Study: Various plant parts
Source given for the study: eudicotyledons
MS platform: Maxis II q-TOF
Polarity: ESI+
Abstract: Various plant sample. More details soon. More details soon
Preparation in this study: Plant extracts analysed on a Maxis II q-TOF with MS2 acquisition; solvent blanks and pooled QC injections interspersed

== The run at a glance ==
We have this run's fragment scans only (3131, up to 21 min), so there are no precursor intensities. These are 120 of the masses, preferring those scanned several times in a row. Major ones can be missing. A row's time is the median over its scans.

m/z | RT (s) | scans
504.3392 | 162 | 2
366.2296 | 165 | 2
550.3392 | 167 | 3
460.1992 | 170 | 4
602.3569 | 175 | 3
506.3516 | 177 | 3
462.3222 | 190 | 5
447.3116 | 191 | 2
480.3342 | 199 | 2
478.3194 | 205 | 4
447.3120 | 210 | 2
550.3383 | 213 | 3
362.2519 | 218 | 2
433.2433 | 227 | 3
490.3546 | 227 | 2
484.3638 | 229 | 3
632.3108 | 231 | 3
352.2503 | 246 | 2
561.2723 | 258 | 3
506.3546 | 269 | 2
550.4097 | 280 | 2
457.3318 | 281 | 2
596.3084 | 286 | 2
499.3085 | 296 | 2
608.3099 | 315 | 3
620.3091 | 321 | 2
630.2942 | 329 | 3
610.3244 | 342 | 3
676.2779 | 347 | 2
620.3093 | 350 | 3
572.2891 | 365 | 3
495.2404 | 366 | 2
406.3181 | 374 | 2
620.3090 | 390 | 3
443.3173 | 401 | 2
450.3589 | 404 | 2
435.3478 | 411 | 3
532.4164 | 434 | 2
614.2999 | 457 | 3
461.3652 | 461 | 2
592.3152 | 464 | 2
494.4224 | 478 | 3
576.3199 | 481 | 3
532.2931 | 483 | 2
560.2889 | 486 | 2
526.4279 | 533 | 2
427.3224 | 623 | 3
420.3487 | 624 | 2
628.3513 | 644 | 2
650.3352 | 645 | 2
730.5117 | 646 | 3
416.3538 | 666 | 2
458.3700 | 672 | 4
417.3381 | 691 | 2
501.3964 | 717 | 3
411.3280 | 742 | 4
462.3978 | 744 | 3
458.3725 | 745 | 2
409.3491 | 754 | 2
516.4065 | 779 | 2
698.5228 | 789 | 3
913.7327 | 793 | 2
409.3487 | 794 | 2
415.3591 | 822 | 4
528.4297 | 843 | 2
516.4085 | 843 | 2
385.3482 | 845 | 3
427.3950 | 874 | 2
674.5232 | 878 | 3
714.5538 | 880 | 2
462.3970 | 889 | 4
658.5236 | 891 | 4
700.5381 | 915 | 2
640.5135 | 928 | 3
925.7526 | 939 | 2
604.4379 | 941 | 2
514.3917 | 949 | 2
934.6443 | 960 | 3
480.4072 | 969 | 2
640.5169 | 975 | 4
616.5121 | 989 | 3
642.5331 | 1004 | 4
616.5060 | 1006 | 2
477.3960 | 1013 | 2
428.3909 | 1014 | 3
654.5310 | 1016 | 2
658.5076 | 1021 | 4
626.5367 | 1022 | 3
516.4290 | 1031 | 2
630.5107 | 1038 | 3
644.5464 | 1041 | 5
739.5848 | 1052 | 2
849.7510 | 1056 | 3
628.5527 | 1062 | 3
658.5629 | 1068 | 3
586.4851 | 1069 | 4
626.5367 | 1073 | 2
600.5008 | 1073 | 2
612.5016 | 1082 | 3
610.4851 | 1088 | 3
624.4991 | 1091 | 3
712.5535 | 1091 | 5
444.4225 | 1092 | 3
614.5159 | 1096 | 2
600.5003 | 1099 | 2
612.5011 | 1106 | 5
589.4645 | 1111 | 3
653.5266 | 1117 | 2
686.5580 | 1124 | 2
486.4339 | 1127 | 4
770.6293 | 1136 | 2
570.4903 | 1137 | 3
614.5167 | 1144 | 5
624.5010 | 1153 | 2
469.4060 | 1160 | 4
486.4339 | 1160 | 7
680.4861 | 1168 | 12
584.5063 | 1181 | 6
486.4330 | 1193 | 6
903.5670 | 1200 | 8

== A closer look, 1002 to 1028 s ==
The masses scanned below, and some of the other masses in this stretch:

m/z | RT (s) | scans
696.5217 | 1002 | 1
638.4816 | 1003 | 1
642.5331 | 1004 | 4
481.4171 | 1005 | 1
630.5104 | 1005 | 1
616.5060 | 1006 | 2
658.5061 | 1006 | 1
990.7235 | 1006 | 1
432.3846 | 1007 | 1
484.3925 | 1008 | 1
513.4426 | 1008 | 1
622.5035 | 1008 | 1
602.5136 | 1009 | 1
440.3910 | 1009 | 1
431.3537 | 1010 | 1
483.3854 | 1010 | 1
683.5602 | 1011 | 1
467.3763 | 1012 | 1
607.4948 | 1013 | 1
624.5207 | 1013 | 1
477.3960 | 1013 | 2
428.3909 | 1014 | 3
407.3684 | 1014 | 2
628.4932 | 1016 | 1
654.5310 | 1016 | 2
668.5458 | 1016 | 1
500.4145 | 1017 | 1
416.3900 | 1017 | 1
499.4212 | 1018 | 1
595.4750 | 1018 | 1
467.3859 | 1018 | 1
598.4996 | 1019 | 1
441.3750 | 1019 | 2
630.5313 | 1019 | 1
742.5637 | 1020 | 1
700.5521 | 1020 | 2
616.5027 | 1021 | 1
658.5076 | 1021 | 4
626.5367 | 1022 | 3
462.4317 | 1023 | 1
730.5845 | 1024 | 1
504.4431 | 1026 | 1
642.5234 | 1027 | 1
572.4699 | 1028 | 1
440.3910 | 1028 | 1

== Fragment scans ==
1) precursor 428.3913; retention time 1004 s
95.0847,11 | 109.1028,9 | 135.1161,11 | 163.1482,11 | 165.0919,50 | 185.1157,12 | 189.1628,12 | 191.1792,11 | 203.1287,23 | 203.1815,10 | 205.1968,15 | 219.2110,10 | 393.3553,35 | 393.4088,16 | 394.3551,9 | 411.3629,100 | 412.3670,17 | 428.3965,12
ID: Ion formula probably C29H50NO+. Another ion of the same compound would help confirm this.

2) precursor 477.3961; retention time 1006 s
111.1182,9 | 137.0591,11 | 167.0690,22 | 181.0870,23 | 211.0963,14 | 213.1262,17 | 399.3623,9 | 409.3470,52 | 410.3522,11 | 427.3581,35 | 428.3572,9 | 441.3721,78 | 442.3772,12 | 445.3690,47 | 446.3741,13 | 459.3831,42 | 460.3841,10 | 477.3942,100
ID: Ion formula C30H53O4+; adduct and structure open.
Peak formulas, by exact mass: m/z 137.0591 C8H9O2+; m/z 181.0870 C10H13O3+; m/z 211.0963 C11H15O4+; m/z 213.1262 C15H17O+; m/z 399.3623 C28H47O+; m/z 409.3470 C29H45O+; m/z 427.3581 C29H47O2+; m/z 441.3721 C30H49O2+; m/z 445.3690 C29H49O3+; m/z 459.3831 C30H51O3+; m/z 477.3942 precursor

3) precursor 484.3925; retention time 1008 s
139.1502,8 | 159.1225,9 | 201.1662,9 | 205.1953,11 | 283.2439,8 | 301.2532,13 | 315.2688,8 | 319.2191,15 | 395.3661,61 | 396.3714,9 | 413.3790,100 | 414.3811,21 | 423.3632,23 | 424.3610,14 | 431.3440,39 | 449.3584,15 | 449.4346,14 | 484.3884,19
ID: Ion formula probably C29H55ClNO2+.
Peak formulas, by exact mass: m/z 205.1953 C15H25+; m/z 431.3440 C29H48Cl+; m/z 484.3884 precursor

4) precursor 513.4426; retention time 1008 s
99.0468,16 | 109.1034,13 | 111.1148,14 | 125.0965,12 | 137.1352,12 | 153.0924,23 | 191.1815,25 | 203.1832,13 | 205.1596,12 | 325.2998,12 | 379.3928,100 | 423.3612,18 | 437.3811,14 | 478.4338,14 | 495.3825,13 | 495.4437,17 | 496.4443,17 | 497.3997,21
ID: By mass alone: 125.0965 C8H13O+. No confident formula. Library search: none.

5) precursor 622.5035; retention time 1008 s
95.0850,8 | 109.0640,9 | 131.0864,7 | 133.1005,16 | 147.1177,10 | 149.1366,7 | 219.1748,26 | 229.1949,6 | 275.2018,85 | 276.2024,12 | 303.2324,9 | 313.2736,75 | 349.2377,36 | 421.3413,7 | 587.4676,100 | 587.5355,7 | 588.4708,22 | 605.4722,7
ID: Ion formula probably C37H68NO6+.
Peak formulas, by exact mass: m/z 95.0850 C7H11+; m/z 109.0640 C7H9O+; m/z 131.0864 C10H11+; m/z 147.1177 C11H15+; m/z 219.1748 C15H23O+; m/z 229.1949 C17H25+; m/z 275.2018 C18H27O2+; m/z 303.2324 C20H31O2+; m/z 313.2736 C19H37O3+; m/z 349.2377 C21H33O4+; m/z 587.4676 C37H63O5+

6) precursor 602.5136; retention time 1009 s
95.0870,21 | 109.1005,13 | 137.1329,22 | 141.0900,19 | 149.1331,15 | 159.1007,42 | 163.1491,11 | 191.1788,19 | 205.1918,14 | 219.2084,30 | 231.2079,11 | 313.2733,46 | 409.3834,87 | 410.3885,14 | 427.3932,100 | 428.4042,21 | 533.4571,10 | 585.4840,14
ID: Losses from the precursor: NH3 to 585.4840. By mass alone: 137.1329 C10H17+, 109.1005 C8H13+. Formula candidates: C33H68N3O6+ 0.38. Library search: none.

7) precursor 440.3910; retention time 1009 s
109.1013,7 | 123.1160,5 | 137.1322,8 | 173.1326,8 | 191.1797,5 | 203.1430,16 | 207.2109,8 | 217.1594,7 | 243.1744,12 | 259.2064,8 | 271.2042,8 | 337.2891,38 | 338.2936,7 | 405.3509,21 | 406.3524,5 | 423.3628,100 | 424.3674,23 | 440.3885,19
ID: Likely formula C30H46O ([M+NH4]+, ion C30H50NO+).
Peak formulas, by exact mass: m/z 109.1013 C8H13+; m/z 137.1322 C10H17+; m/z 173.1326 C13H17+; m/z 203.1430 C14H19O+; m/z 207.2109 C15H27+; m/z 217.1594 C15H21O+; m/z 243.1744 C17H23O+; m/z 259.2064 C18H27O+; m/z 271.2042 C19H27O+; m/z 337.2891 C25H37+; m/z 405.3509 C30H45+; m/z 423.3628 C30H47O+; m/z 440.3885 precursor

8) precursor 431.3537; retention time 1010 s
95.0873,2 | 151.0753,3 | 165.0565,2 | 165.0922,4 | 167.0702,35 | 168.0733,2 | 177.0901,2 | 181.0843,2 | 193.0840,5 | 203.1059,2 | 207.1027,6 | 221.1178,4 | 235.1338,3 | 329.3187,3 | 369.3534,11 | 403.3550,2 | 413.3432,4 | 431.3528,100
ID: Ion formula C28H47O3+; adduct and structure open.
Peak formulas, by exact mass: m/z 151.0753 C9H11O2+; m/z 167.0702 C9H11O3+; m/z 177.0901 C11H13O2+; m/z 203.1059 C13H15O2+; m/z 207.1027 C12H15O3+; m/z 221.1178 C13H17O3+; m/z 235.1338 C14H19O3+; m/z 329.3187 C24H41+; m/z 369.3534 C27H45+; m/z 403.3550 C27H47O2+; m/z 413.3432 C28H45O2+; m/z 431.3528 precursor

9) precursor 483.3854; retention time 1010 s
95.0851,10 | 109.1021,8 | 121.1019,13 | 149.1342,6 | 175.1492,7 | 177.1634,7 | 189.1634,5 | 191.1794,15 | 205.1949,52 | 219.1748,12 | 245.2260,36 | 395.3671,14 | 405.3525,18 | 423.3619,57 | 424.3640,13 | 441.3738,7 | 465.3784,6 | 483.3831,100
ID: Likely formula C32H50O3 ([M+H]+, ion C32H51O3+).
Peak formulas, by exact mass: m/z 95.0851 C7H11+; m/z 109.1021 C8H13+; m/z 177.1634 C13H21+; m/z 205.1949 C15H25+; m/z 219.1748 C15H23O+; m/z 245.2260 C18H29+; m/z 395.3671 C29H47+; m/z 405.3525 C30H45+; m/z 423.3619 C30H47O+; m/z 441.3738 C30H49O2+; m/z 483.3831 precursor

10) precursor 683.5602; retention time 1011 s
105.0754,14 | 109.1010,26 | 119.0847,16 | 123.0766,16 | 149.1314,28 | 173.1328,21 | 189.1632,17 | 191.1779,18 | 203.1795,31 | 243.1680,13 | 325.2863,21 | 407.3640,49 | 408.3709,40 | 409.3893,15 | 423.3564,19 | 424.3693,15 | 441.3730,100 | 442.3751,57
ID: By mass alone: 173.1328 C13H17+, 119.0847 C9H11+, 109.1010 C8H13+. No confident formula. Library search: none.

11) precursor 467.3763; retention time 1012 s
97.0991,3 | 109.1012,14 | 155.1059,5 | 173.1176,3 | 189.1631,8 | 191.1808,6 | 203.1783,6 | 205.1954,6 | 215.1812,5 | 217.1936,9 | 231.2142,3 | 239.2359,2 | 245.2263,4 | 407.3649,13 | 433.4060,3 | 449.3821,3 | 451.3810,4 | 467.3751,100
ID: Ion formula C28H51O5+; adduct and structure open. Possibly formed in the source.

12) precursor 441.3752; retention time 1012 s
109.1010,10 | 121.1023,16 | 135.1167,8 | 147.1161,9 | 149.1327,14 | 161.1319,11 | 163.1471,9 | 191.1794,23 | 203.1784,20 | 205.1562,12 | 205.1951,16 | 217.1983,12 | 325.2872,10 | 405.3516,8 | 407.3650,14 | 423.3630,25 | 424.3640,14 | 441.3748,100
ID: Ion formula C30H49O2+; adduct and structure open. A better scan would help confirm this.
Peak formulas, by exact mass: m/z 109.1010 C8H13+; m/z 147.1161 C11H15+; m/z 205.1951 C15H25+; m/z 325.2872 C24H37+; m/z 405.3516 C30H45+; m/z 423.3630 C30H47O+; m/z 441.3748 precursor

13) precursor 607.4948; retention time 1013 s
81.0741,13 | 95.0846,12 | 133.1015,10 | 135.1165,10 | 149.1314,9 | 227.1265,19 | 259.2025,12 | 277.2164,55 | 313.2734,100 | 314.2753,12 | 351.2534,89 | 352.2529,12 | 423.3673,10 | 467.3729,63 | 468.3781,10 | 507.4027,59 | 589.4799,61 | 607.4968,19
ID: Ion formula probably C37H67O6+.
Peak formulas, by exact mass: m/z 95.0846 C7H11+; m/z 227.1265 C12H19O4+; m/z 277.2164 C18H29O2+; m/z 313.2734 C19H37O3+; m/z 351.2534 C21H35O4+; m/z 467.3729 C28H51O5+; m/z 507.4027 C31H55O5+; m/z 589.4799 C37H65O5+; m/z 607.4968 precursor

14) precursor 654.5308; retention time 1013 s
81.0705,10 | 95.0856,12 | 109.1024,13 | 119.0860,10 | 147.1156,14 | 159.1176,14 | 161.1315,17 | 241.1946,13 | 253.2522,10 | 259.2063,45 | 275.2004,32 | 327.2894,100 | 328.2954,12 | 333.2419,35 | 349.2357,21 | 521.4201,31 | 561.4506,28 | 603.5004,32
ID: Likely formula C38H68O7 ([M+NH4]+, ion C38H72NO7+).
Peak formulas, by exact mass: m/z 81.0705 C6H9+; m/z 95.0856 C7H11+; m/z 119.0860 C9H11+; m/z 159.1176 C12H15+; m/z 241.1946 C18H25+; m/z 253.2522 C17H33O+; m/z 259.2063 C18H27O+; m/z 275.2004 C18H27O2+; m/z 327.2894 C20H39O3+; m/z 333.2419 C21H33O3+; m/z 349.2357 C21H33O4+; m/z 521.4201 C32H57O5+; m/z 561.4506 C35H61O5+

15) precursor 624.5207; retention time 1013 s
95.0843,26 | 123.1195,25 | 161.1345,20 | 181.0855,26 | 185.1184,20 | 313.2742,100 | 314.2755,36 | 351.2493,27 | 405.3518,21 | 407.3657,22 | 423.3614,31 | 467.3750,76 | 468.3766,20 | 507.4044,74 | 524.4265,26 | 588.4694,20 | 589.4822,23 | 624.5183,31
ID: Ion formula probably C37H70NO6+.

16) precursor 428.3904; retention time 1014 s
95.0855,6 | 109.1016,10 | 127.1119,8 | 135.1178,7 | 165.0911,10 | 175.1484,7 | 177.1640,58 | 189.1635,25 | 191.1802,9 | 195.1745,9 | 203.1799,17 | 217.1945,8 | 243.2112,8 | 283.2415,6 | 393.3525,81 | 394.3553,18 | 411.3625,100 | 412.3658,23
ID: Ion formula C29H50NO+; adduct and structure open.
Peak formulas, by exact mass: m/z 95.0855 C7H11+; m/z 109.1016 C8H13+; m/z 127.1119 C8H15O+; m/z 177.1640 C13H21+; m/z 195.1745 C13H23O+; m/z 217.1945 C16H25+; m/z 243.2112 C18H27+; m/z 283.2415 C21H31+; m/z 393.3525 C29H45+; m/z 411.3625 C29H47O+

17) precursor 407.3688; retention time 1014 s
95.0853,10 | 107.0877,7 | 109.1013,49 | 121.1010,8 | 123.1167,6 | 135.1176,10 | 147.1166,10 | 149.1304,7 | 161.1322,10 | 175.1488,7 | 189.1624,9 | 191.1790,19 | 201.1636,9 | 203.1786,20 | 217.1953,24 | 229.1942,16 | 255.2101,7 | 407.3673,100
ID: Ion formula C30H47+; adduct and structure open.
Possible structures for C30H50O2 [M+H-2H2O]+ (probability): Betulin, C=C(C)C1CCC2(CO)CCC3(C)C(CCC4C5(C)CCC(O)C(C)(C)C5CCC43C)C12 13%; none of these 87%
Peak formulas, by exact mass: m/z 95.0853 C7H11+; m/z 109.1013 C8H13+; m/z 147.1166 C11H15+; m/z 201.1636 C15H21+; m/z 217.1953 C16H25+; m/z 229.1942 C17H25+; m/z 255.2101 C19H27+; m/z 407.3673 precursor

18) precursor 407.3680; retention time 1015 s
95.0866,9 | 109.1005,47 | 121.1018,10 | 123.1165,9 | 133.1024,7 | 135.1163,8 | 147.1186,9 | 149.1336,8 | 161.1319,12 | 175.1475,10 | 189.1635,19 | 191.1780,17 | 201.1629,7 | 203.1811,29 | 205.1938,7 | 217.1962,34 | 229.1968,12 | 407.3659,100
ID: Ion formula C30H47+; adduct and structure open.
Possible structures for C30H50O2 [M+H-2H2O]+ (probability): Betulin, C=C(C)C1CCC2(CO)CCC3(C)C(CCC4C5(C)CCC(O)C(C)(C)C5CCC43C)C12 13%; none of these 87%
Peak formulas, by exact mass: m/z 109.1005 C8H13+; m/z 201.1629 C15H21+; m/z 205.1938 C15H25+; m/z 217.1962 C16H25+; m/z 407.3659 precursor

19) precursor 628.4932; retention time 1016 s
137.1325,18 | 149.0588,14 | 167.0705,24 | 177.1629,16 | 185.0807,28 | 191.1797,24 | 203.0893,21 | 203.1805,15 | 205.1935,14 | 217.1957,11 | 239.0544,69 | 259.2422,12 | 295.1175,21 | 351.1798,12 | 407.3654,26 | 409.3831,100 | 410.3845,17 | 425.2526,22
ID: By mass alone: 137.1325 C10H17+. No confident formula. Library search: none.

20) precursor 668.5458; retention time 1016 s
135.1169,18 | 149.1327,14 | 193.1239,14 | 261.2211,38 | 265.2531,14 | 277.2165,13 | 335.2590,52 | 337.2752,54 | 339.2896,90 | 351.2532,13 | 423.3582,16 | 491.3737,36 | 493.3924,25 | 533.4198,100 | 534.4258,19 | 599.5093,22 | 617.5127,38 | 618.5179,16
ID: Ion formula C39H74NO7+; adduct and structure open.
Peak formulas, by exact mass: m/z 261.2211 C18H29O+; m/z 265.2531 C18H33O+; m/z 277.2165 C18H29O2+; m/z 335.2590 C21H35O3+; m/z 337.2752 C21H37O3+; m/z 339.2896 C21H39O3+; m/z 351.2532 C21H35O4+

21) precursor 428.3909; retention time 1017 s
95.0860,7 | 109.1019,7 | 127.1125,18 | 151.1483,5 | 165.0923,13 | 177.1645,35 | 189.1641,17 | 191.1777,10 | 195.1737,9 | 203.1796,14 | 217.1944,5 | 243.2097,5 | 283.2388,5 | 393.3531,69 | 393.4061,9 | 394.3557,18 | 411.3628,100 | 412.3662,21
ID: Ion formula C29H50NO+; adduct and structure open.
Peak formulas, by exact mass: m/z 95.0860 C7H11+; m/z 109.1019 C8H13+; m/z 127.1125 C8H15O+; m/z 151.1483 C11H19+; m/z 177.1645 C13H21+; m/z 195.1737 C13H23O+; m/z 217.1944 C16H25+; m/z 243.2097 C18H27+; m/z 393.3531 C29H45+; m/z 411.3628 C29H47O+

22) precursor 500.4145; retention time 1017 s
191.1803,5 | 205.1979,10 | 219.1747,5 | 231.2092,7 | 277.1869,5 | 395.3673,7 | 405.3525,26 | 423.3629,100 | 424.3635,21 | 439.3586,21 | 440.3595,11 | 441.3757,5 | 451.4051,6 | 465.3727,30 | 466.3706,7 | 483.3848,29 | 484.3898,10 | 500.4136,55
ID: Losses from the precursor: NH3 to 483.3848. Formula candidates: C32H54NO3+ 0.62; C29H58NO3S+ 0.38. If C32H54NO3+: assigned product ions: 483.3848 C32H51O3+, 466.3706 C31H48NO2+, 465.3727 C32H49O2+, 439.3586 C30H47O2+, 423.3629 C30H47O+, 405.3525 C30H45+, 395.3673 C29H47+, 219.1747 C15H23O+. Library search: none.

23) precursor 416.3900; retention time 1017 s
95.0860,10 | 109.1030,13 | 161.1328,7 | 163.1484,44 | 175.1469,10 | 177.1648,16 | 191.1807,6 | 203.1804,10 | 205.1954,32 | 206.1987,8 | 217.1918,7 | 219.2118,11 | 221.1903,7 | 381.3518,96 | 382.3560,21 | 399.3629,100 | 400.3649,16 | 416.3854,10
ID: Ion formula C28H50NO+; adduct and structure open.
Peak formulas, by exact mass: m/z 95.0860 C7H11+; m/z 177.1648 C13H21+; m/z 205.1954 C15H25+; m/z 219.2118 C16H27+; m/z 221.1903 C15H25O+; m/z 381.3518 C28H45+; m/z 399.3629 C28H47O+; m/z 416.3854 precursor

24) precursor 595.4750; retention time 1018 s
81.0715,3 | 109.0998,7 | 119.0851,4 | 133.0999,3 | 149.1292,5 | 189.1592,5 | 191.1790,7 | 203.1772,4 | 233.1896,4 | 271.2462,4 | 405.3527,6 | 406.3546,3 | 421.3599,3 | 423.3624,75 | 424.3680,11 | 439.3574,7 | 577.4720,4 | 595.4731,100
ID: Ion formula probably C39H63O4+.
Peak formulas, by exact mass: m/z 119.0851 C9H11+; m/z 233.1896 C16H25O+; m/z 405.3527 C30H45+; m/z 423.3624 C30H47O+; m/z 439.3574 C30H47O2+; m/z 595.4731 precursor

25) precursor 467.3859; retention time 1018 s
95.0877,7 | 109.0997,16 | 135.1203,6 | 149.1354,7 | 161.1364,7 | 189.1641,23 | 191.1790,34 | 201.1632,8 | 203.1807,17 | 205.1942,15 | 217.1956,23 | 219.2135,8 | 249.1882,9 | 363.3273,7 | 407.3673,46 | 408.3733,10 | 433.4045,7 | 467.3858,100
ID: No confident formula. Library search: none.

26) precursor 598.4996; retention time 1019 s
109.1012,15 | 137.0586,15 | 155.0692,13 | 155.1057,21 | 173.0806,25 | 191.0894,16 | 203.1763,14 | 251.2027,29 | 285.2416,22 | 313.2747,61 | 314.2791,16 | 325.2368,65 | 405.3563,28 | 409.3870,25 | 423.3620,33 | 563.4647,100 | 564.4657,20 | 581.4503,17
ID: By mass alone: 109.1012 C8H13+. No confident formula. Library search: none.

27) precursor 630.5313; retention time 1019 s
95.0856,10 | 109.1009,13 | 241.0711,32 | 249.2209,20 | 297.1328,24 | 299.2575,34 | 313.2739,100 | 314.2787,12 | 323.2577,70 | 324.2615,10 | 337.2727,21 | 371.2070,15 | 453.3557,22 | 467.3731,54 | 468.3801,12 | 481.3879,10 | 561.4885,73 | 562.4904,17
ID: Ion formula probably C36H72NO7+.
Peak formulas, by exact mass: m/z 95.0856 C7H11+; m/z 109.1009 C8H13+; m/z 249.2209 C17H29O+; m/z 299.2575 C18H35O3+; m/z 313.2739 C19H37O3+; m/z 323.2577 C20H35O3+; m/z 337.2727 C21H37O3+

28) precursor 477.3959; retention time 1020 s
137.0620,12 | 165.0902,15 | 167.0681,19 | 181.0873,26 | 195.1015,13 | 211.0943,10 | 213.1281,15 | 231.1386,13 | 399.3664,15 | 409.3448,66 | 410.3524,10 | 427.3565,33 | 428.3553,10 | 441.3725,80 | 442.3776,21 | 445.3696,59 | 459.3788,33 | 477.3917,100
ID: Likely formula C30H52O4 ([M+H]+, ion C30H53O4+). Likely class: Prenol lipids.
Peak formulas, by exact mass: m/z 165.0902 C10H13O2+; m/z 195.1015 C11H15O3+; m/z 213.1281 C15H17O+; m/z 231.1386 C15H19O2+; m/z 409.3448 C29H45O+; m/z 410.3524 C29H46O+•; m/z 427.3565 C29H47O2+; m/z 441.3725 C30H49O2+; m/z 445.3696 C29H49O3+; m/z 477.3917 precursor

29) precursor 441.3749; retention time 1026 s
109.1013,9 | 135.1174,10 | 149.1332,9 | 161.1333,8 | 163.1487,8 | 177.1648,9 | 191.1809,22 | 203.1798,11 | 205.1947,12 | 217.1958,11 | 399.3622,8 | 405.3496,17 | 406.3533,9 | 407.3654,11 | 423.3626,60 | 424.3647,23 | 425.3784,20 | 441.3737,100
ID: Ion formula C30H49O2+; adduct and structure open.
Peak formulas, by exact mass: m/z 109.1013 C8H13+; m/z 177.1648 C13H21+; m/z 205.1947 C15H25+; m/z 217.1958 C16H25+; m/z 399.3622 C28H47O+; m/z 405.3496 C30H45+; m/z 423.3626 C30H47O+; m/z 441.3737 precursor

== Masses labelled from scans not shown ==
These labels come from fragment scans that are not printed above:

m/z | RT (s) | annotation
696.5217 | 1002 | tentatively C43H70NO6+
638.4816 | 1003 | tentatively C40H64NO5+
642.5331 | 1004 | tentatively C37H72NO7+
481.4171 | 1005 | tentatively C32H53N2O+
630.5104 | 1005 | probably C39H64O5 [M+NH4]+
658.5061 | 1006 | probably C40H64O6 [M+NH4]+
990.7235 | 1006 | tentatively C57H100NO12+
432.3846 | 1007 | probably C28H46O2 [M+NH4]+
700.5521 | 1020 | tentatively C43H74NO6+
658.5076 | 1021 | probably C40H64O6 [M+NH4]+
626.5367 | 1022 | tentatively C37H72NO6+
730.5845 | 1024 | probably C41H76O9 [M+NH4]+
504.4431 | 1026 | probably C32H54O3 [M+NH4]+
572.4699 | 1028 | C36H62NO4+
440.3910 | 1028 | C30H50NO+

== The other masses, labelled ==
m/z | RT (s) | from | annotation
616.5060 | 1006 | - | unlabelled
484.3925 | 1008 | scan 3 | tentatively C29H55ClNO2+
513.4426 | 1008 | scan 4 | unlabelled
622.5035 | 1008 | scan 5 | tentatively C37H68NO6+
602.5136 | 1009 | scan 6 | unlabelled
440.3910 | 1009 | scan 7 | probably C30H46O [M+NH4]+
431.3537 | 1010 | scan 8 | C28H47O3+
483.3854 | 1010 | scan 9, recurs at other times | probably C32H50O3 [M+H]+ (perhaps background, or a peak's tail)
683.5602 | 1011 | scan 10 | unlabelled
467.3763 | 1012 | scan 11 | probably C28H51O5+
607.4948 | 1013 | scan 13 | tentatively C37H67O6+
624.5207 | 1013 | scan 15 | tentatively C37H70NO6+
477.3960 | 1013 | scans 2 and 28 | probably C30H52O4 [M+H]+
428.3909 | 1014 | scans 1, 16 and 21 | tentatively C29H50NO+
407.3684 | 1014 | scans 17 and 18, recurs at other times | C30H47+ (perhaps background, or a peak's tail)
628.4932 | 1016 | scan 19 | unlabelled
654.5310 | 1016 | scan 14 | probably C38H68O7 [M+NH4]+
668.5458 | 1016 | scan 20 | C39H74NO7+
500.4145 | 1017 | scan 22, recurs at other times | unlabelled (perhaps background, or a peak's tail)
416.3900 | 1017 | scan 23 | C28H50NO+
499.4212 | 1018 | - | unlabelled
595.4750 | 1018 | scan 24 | tentatively C39H63O4+
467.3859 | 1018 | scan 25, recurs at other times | unlabelled (perhaps background, or a peak's tail)
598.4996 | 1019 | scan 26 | unlabelled
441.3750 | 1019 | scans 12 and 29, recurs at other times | probably C30H49O2+ (perhaps background, or a peak's tail)
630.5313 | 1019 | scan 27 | tentatively C36H72NO7+
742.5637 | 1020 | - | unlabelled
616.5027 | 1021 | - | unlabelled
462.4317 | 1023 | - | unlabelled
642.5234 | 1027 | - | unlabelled